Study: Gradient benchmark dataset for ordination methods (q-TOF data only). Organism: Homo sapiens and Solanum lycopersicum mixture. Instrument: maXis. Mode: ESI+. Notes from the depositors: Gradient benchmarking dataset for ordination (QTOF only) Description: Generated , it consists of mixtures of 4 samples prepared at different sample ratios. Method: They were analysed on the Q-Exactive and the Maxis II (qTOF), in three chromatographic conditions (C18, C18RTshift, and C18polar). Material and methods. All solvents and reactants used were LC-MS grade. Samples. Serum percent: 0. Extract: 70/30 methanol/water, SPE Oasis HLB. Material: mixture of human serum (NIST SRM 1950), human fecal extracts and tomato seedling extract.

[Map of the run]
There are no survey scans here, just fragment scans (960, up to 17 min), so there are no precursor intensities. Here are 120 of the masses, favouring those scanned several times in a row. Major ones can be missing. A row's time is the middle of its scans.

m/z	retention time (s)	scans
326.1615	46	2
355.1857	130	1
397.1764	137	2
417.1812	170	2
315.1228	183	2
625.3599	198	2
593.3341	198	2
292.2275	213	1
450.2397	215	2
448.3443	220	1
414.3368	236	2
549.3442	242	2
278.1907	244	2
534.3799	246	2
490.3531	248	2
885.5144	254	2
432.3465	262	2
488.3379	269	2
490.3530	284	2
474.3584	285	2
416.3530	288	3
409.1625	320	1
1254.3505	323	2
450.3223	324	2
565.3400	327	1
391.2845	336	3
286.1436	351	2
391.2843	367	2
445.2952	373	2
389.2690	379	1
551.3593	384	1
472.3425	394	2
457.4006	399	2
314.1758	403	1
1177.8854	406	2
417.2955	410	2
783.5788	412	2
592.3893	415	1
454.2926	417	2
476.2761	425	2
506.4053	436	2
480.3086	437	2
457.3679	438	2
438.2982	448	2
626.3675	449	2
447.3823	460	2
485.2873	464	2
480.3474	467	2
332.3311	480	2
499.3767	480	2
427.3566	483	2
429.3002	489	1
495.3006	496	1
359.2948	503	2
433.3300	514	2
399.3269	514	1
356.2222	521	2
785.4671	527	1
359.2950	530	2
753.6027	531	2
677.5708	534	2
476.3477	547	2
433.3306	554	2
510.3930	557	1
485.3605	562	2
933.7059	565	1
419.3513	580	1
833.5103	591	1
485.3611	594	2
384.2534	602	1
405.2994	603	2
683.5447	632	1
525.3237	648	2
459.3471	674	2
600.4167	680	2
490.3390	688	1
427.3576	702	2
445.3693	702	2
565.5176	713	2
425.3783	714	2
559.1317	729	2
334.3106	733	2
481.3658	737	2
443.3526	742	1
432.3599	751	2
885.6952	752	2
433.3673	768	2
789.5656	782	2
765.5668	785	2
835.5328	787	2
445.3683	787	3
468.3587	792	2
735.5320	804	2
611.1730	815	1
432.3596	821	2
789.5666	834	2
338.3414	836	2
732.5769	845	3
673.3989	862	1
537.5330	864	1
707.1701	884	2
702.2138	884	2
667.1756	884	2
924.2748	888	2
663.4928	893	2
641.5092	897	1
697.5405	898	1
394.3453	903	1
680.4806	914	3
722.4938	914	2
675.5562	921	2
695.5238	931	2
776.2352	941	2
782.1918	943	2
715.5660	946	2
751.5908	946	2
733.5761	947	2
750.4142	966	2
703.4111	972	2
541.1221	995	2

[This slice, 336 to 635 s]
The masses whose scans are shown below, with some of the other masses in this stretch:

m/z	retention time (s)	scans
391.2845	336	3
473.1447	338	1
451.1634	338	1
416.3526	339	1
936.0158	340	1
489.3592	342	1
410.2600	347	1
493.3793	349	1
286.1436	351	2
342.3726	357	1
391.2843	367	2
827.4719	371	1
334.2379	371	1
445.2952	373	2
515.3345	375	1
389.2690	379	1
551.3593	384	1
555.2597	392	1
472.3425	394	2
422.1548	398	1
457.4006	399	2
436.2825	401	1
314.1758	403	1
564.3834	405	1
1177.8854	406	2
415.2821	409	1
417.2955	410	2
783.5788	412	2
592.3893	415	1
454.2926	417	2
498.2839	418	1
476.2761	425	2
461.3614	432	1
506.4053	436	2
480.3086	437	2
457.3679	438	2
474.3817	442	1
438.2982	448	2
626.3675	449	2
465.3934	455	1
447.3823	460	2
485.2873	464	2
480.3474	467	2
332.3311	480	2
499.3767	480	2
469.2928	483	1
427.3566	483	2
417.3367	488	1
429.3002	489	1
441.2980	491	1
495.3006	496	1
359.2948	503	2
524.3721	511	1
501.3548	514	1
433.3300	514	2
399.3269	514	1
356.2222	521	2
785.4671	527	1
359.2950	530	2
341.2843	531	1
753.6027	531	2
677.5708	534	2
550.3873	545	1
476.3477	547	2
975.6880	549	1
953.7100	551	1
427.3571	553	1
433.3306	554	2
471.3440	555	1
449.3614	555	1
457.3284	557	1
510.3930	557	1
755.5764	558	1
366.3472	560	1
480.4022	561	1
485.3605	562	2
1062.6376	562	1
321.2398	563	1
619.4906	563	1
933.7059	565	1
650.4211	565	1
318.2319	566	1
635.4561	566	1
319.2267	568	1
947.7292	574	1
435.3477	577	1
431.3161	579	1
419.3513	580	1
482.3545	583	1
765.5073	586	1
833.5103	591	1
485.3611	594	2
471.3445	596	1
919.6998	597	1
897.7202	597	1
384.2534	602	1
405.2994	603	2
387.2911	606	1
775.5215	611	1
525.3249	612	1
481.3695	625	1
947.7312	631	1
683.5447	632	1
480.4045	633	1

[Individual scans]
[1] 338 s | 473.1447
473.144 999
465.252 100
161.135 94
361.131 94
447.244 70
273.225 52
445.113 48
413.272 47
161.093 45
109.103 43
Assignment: The ion is C22H27ClN2NaO6+. Another ion of the same compound would help confirm this.

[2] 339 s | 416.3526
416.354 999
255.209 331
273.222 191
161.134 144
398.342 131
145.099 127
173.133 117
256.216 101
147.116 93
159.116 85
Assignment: Precursor loses H2O to 398.342. By mass alone: 147.116 C11H15+.

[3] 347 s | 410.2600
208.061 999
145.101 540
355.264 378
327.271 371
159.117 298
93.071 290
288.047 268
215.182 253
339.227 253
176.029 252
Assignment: By mass alone: 159.117 C12H15+, 145.101 C11H13+.

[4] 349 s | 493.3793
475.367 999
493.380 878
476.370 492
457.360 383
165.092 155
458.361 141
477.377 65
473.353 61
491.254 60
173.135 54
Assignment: Best ion formula, uncertain: C32H49N2O2+.

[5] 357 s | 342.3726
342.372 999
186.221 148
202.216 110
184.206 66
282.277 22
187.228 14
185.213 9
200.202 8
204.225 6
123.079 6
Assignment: Ion C22H48NO+, likely [M]+ of C22H48NO; structure open.
Ranked candidates for C22H48NO [M]+: 0.21 CCCCCCCCCC[N+](C)(C)CCCCCCCCCCO (in silico); 0.79 not listed
Fragment ions: m/z 342.372 C22H48NO+ (precursor); m/z 202.216 C12H28NO+; m/z 186.221 C12H28N+; m/z 184.206 C12H26N+

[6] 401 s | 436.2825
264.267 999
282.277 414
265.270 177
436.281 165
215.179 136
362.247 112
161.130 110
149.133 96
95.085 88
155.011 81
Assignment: The ion is C21H43NO6P+.
Fragment ions: m/z 436.281 C21H43NO6P+ (precursor); m/z 264.267 C18H34N+; m/z 215.179 C16H23+; m/z 155.011 C3H8O5P+; m/z 95.085 C7H11+

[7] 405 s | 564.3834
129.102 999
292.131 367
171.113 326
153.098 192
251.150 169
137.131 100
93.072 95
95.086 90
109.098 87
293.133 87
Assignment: By mass alone: 129.102 C6H13N2O+, 95.086 C7H11+.

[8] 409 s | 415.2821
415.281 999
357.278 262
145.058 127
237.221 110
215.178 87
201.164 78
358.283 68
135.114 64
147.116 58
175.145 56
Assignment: Deoxycholic acid, CC(CCC(=O)O)C1CCC2C3CCC4CC(O)CCC4(C)C3CC(O)C12C or a close isomer (C24H40O4, [M+Na]+). Class: Steroids and steroid derivatives.
Ranked candidates for C24H40O4 [M+Na]+: 0.20 Deoxycholic acid, CC(CCC(=O)O)C1CCC2C3CCC4CC(O)CCC4(C)C3CC(O)C12C; 0.13 3-keto Petromyzonol, CC(CCCO)C1CCC2C3C(O)CC4CC(=O)CCC4(C)C3CC(O)C12C; 0.09 CC(CCC(=O)O)C1CCC2C3CCC4CC(O)CCC4(C)C3C(O)CC12C; 0.06 CC(CCC(=O)O)C1CCC2C1C(C)CC1C2C(O)CC2CC(O)CCC21C; 0.05 Avideoxycholic acid, CC(CCC(=O)O)C1C(O)CC2C3CCC4CC(O)CCC4(C)C3CCC21C; 0.47 not listed
Fragment ions: m/z 415.281 C24H40NaO4+ (precursor); m/z 357.278 C24H37O2+; m/z 237.221 C16H29O+; m/z 215.178 C16H23+; m/z 201.164 C15H21+; m/z 147.116 C11H15+

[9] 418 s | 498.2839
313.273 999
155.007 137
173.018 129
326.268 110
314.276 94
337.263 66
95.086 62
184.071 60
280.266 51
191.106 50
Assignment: Lipid LPS 16:0 (C22H44NO9P, [M+H]+); chains and positions are not fixed.
Fragment ions: m/z 326.268 C19H36NO3+; m/z 313.273 C19H37O3+; m/z 191.106 C12H15O2+; m/z 95.086 C7H11+

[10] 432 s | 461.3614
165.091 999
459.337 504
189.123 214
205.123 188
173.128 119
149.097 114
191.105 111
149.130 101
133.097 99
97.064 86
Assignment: By mass alone: 133.097 C5H13N2O2+.

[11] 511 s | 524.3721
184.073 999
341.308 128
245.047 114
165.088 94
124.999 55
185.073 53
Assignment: The ion is C26H55NO7P+. Class: Glycerophospholipids.
Fragment ions: m/z 341.308 C24H39N+•; m/z 184.073 C5H15NO4P+; m/z 124.999 C2H6O4P+

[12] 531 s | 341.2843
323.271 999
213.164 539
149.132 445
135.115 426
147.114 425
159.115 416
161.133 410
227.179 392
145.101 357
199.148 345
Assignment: The ion is C24H37O+. Class: Steroids and steroid derivatives.
Fragment ions: m/z 323.271 C24H35+ (H2O lost); m/z 227.179 C17H23+; m/z 213.164 C16H21+; m/z 199.148 C15H19+; m/z 161.133 C12H17+; m/z 149.132 C11H17+; m/z 145.101 C11H13+

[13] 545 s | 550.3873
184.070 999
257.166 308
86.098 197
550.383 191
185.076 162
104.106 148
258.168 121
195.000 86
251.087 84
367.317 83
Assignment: The ion is C28H57NO7P+.

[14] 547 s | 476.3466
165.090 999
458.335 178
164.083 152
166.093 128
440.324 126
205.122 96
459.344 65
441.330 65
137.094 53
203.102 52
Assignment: Precursor loses H2O to 458.335, 2 H2O to 440.324.

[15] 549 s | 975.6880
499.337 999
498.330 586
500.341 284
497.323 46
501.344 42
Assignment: Best ion formula, uncertain: C58H96NaO10+. Class: Prenol lipids.
Fragment ions: m/z 499.337 C29H48NaO5+; m/z 498.330 C29H47NaO5+•

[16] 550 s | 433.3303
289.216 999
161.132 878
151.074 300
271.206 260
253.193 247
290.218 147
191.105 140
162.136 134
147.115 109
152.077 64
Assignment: Likely Chlorogenin, CC1CCC2(OC1)OC1CC3C4CC(O)C5CC(O)CCC5(C)C4CCC3(C)C1C2C or a close isomer (C27H44O4, [M+H]+). Class: Prenol lipids.
Fragment ions: m/z 289.216 C19H29O2+; m/z 271.206 C19H27O+; m/z 191.105 C12H15O2+; m/z 161.132 C12H17+; m/z 151.074 C9H11O2+

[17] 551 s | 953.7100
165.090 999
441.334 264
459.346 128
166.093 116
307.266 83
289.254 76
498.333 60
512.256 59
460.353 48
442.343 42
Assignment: The ion is C58H97O10+.
Ranked candidates for C29H48O5 [2M+H]+: 0.14 Cc1c(C)c2c(c(C)c1O)CCC(C)(CCCC(C)CCCC(C)(O)CCCC(C)C(=O)O)O2 (in silico); 0.12 CC1=C(C)C(=O)C(CCC(C)(O)CCCC(C)CCCC(C)CCCC(C)C(=O)O)=C(C)C1=O; 0.74 not listed
Fragment ions: m/z 459.346 C29H47O4+; m/z 441.334 C29H45O3+; m/z 165.090 C10H13O2+

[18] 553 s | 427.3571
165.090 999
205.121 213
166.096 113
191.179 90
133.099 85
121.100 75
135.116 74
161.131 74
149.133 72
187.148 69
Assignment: Best ion formula, uncertain: C29H47O2+. Class: Prenol lipids.
Ranked candidates for C29H46O2 [M+H]+: 0.45 CC(C)=CCCC(C)=CCCC(C)CCCC1(C)CCc2c(C)c(O)c(C)c(C)c2O1; 0.04 CC(C)=CCCC(C)=CCCC(C)=CCCC(C)CCc1c(C)c(O)c(C)c(C)c1O; 0.51 not listed
Fragment ions: m/z 205.121 C13H17O2+; m/z 191.179 C14H23+; m/z 187.148 C14H19+; m/z 165.090 C10H13O2+; m/z 161.131 C12H17+; m/z 135.116 C10H15+; m/z 121.100 C9H13+

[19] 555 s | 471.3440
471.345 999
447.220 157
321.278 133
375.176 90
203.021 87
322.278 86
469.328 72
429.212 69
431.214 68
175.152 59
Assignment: The ion is C28H48NaO4+. Another ion of the same compound would help confirm this.

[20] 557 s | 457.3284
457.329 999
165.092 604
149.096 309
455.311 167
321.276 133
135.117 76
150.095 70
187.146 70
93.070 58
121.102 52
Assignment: By mass alone: 149.096 C10H13O+, 135.117 C10H15+, 93.070 C7H9+.

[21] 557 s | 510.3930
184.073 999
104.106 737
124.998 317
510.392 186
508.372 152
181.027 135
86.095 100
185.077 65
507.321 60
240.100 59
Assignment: Likely the lipid LPC O-18:0 (C26H56NO6P, [M+H]+).
Fragment ions: m/z 510.392 C26H57NO6P+ (precursor); m/z 184.073 C5H15NO4P+; m/z 104.106 C5H14NO+; m/z 86.095 C5H12N+

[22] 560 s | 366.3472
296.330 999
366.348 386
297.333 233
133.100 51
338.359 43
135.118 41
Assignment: By mass alone: 133.100 C10H13+. Tentative formulas, best first: C22H44N3O+ 0.13.

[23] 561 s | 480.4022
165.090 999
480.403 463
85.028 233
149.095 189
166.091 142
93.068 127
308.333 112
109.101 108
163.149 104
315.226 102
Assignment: By mass alone: 109.101 C8H13+, 85.028 C4H5O2+.

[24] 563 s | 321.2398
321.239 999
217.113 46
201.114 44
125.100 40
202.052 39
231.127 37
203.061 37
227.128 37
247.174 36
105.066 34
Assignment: The ion is C18H34NaO3+. Another ion of the same compound would help confirm this.

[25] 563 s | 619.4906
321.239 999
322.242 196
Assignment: Best ion formula, uncertain: C36H68NaO6+.
Fragment ions: m/z 321.239 C18H34NaO3+

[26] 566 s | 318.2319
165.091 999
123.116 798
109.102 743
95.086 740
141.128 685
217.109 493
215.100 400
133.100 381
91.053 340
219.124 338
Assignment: Unknown.

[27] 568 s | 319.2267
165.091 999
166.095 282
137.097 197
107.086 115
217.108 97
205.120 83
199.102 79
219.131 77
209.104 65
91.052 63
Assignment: Ion C20H31O3+, likely [M+H]+ of C20H30O3; structure open. A better scan would help confirm this.
Ranked candidates for C20H30O3 [M+H]+: 0.36 CC(=O)C(C)CCCC1(C)CCc2c(C)c(O)c(C)c(C)c2O1; 0.05 Cc1c(C)c2c(c(C)c1O)CCC(C)(CC1CC(C)CCO1)O2; 0.59 not listed
Fragment ions: m/z 165.091 C10H13O2+; m/z 107.086 C8H11+

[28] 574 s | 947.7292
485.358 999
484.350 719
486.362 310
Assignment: Best ion formula, uncertain: C58H100NaO8+. Another ion of the same compound would help confirm this.
Fragment ions: m/z 485.358 C29H50NaO4+; m/z 484.350 C29H49NaO4+•

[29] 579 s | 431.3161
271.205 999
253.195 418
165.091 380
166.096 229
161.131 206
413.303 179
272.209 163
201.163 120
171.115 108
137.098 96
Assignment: The ion is C27H43O4+. A better scan would help confirm this.
Fragment ions: m/z 413.303 C27H41O3+ (H2O lost); m/z 271.205 C19H27O+; m/z 253.195 C19H25+; m/z 201.163 C15H21+; m/z 165.091 C10H13O2+; m/z 161.131 C12H17+

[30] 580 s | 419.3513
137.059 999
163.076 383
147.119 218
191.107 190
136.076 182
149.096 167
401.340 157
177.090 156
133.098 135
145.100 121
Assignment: Best ion formula, uncertain: C27H47O3+.
Ranked candidates for C27H46O3 [M+H]+: 0.15 Cc1cc(O)cc2c1OC(C)(CCCC(C)CCCC(C)CCCC(C)CO)CC2; 0.85 not listed
Fragment ions: m/z 401.340 C27H45O2+ (H2O lost); m/z 191.107 C12H15O2+; m/z 177.090 C11H13O2+; m/z 163.076 C10H11O2+; m/z 149.096 C10H13O+; m/z 145.100 C11H13+; m/z 137.059 C8H9O2+

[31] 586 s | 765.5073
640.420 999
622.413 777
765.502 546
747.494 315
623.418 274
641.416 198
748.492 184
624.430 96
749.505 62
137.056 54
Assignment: Precursor loses H2O to 747.494.

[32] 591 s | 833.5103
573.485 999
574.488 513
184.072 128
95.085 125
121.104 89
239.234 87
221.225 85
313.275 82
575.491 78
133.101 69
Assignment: By mass alone: 133.101 C10H13+, 95.085 C7H11+.

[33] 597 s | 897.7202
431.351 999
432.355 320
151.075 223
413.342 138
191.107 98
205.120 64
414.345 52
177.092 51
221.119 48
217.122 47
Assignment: Best ion formula, uncertain: C56H97O8+.
Fragment ions: m/z 431.351 C28H47O3+; m/z 217.122 C14H17O2+; m/z 191.107 C12H15O2+; m/z 151.075 C9H11O2+

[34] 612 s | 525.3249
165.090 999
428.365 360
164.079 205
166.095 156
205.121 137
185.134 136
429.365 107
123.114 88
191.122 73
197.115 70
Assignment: Best ion formula, uncertain: C29H49O6S+.
Fragment ions: m/z 428.365 C29H48O2+•; m/z 205.121 C13H17O2+; m/z 185.134 C11H21S+; m/z 165.090 C10H13O2+

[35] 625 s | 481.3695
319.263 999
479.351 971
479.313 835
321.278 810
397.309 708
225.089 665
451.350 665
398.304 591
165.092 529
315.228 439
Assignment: Not annotated.

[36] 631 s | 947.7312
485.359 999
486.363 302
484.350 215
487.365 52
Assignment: Ion C58H100NaO8+, likely [2M+Na]+ of C29H50O4; structure open. Another ion of the same compound would help confirm this.
Fragment ions: m/z 484.350 C29H49NaO4+•

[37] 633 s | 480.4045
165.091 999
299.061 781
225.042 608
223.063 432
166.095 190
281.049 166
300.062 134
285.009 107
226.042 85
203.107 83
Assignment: Elutes with scan 36, and together they fit one molecule, C29H50O4, as [2M+Na]+ there and [M+NH4]+ here. Without that clue: By mass alone: 165.091 C10H13O2+.

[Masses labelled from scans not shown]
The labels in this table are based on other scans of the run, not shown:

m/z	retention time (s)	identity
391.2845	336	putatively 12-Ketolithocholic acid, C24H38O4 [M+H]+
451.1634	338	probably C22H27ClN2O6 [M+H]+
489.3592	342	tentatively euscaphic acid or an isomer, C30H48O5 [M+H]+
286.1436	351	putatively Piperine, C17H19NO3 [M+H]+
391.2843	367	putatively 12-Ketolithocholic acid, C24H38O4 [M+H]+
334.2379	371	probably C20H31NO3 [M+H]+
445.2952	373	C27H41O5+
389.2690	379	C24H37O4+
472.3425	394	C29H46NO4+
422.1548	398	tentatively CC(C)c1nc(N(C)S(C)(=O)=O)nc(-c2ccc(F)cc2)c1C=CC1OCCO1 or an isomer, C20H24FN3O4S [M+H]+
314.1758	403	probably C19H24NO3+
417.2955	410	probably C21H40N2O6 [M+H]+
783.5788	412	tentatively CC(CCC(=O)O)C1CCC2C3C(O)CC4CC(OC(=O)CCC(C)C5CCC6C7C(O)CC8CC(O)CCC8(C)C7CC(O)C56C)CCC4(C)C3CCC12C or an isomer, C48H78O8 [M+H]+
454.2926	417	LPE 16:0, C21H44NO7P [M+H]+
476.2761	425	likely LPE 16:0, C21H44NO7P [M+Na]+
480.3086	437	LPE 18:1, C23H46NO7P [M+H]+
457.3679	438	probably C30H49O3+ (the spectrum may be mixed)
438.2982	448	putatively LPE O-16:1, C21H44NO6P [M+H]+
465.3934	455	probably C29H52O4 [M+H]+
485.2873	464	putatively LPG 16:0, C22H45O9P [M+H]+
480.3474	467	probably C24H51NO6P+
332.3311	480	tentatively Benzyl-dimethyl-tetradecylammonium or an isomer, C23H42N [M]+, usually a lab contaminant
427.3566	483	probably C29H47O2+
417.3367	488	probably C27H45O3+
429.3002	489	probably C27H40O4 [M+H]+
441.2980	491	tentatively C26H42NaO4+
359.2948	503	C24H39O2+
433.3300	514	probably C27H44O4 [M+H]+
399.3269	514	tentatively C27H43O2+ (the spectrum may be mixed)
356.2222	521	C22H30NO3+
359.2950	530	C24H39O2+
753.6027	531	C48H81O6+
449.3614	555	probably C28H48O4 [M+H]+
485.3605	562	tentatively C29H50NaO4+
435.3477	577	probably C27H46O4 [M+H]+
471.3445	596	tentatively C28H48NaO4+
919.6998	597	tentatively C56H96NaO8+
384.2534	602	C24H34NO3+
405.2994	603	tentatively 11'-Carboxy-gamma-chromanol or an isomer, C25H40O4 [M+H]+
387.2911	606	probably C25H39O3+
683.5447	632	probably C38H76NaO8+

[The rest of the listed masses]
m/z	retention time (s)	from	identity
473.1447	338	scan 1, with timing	probably [M+Na]+ of the molecule that gives 451.1634 (C22H27ClN2O6)
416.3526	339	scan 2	unknown
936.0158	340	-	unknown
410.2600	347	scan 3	unknown
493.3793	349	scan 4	tentatively C32H49N2O2+
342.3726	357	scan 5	probably C22H48NO [M]+
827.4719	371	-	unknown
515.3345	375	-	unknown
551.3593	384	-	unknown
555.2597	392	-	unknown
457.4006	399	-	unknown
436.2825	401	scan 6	C21H43NO6P+
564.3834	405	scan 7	unknown
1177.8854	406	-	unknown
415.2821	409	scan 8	Deoxycholic acid or an isomer, C24H40O4 [M+Na]+
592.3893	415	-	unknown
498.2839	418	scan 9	LPS 16:0, C22H44NO9P [M+H]+
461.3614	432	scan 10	unknown
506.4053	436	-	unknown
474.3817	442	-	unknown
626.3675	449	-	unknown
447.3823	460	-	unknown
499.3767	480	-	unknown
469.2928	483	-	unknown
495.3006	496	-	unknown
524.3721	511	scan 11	C26H55NO7P+
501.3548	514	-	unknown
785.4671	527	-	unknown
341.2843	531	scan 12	C24H37O+
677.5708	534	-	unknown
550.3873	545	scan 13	probably C28H57NO7P+
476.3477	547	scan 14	unknown
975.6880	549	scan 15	tentatively C58H96NaO10+
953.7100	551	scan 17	C58H97O10+
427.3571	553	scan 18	tentatively C29H47O2+
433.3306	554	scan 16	likely Chlorogenin or an isomer, C27H44O4 [M+H]+
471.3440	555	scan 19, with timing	probably [M+Na]+ of the molecule that gives 449.3614 (C28H48O4)
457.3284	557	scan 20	unknown
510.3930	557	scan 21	likely LPC O-18:0, C26H56NO6P [M+H]+
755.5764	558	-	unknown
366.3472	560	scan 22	unknown
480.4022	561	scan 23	unknown
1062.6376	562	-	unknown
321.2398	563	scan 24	probably C18H34NaO3+
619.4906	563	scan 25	tentatively C36H68NaO6+
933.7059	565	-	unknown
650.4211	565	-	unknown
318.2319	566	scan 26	unknown
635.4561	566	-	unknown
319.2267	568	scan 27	probably C20H30O3 [M+H]+
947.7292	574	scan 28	tentatively C58H100NaO8+
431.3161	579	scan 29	probably C27H43O4+
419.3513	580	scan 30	tentatively C27H47O3+
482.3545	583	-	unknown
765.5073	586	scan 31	unknown
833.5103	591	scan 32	unknown
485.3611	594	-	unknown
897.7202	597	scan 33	tentatively C56H97O8+
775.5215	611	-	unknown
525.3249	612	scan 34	tentatively C29H49O6S+
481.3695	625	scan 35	unknown
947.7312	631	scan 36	probably C29H50O4 [2M+Na]+
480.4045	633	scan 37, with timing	probably [M+NH4]+ of the molecule that gives 947.7312 (C29H50O4)

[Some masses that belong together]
- At 338 s, 2 masses probably come from one molecule, C22H27ClN2O6: 451.1634 [M+H]+ and 473.1447 [M+Na]+.
- At 555 s, 2 masses probably come from one molecule, C28H48O4: 449.3614 [M+H]+ and 471.3440 [M+Na]+.
- At 631 s, 2 masses probably come from one molecule, C29H50O4: 947.7312 [2M+Na]+ and 480.4045 [M+NH4]+.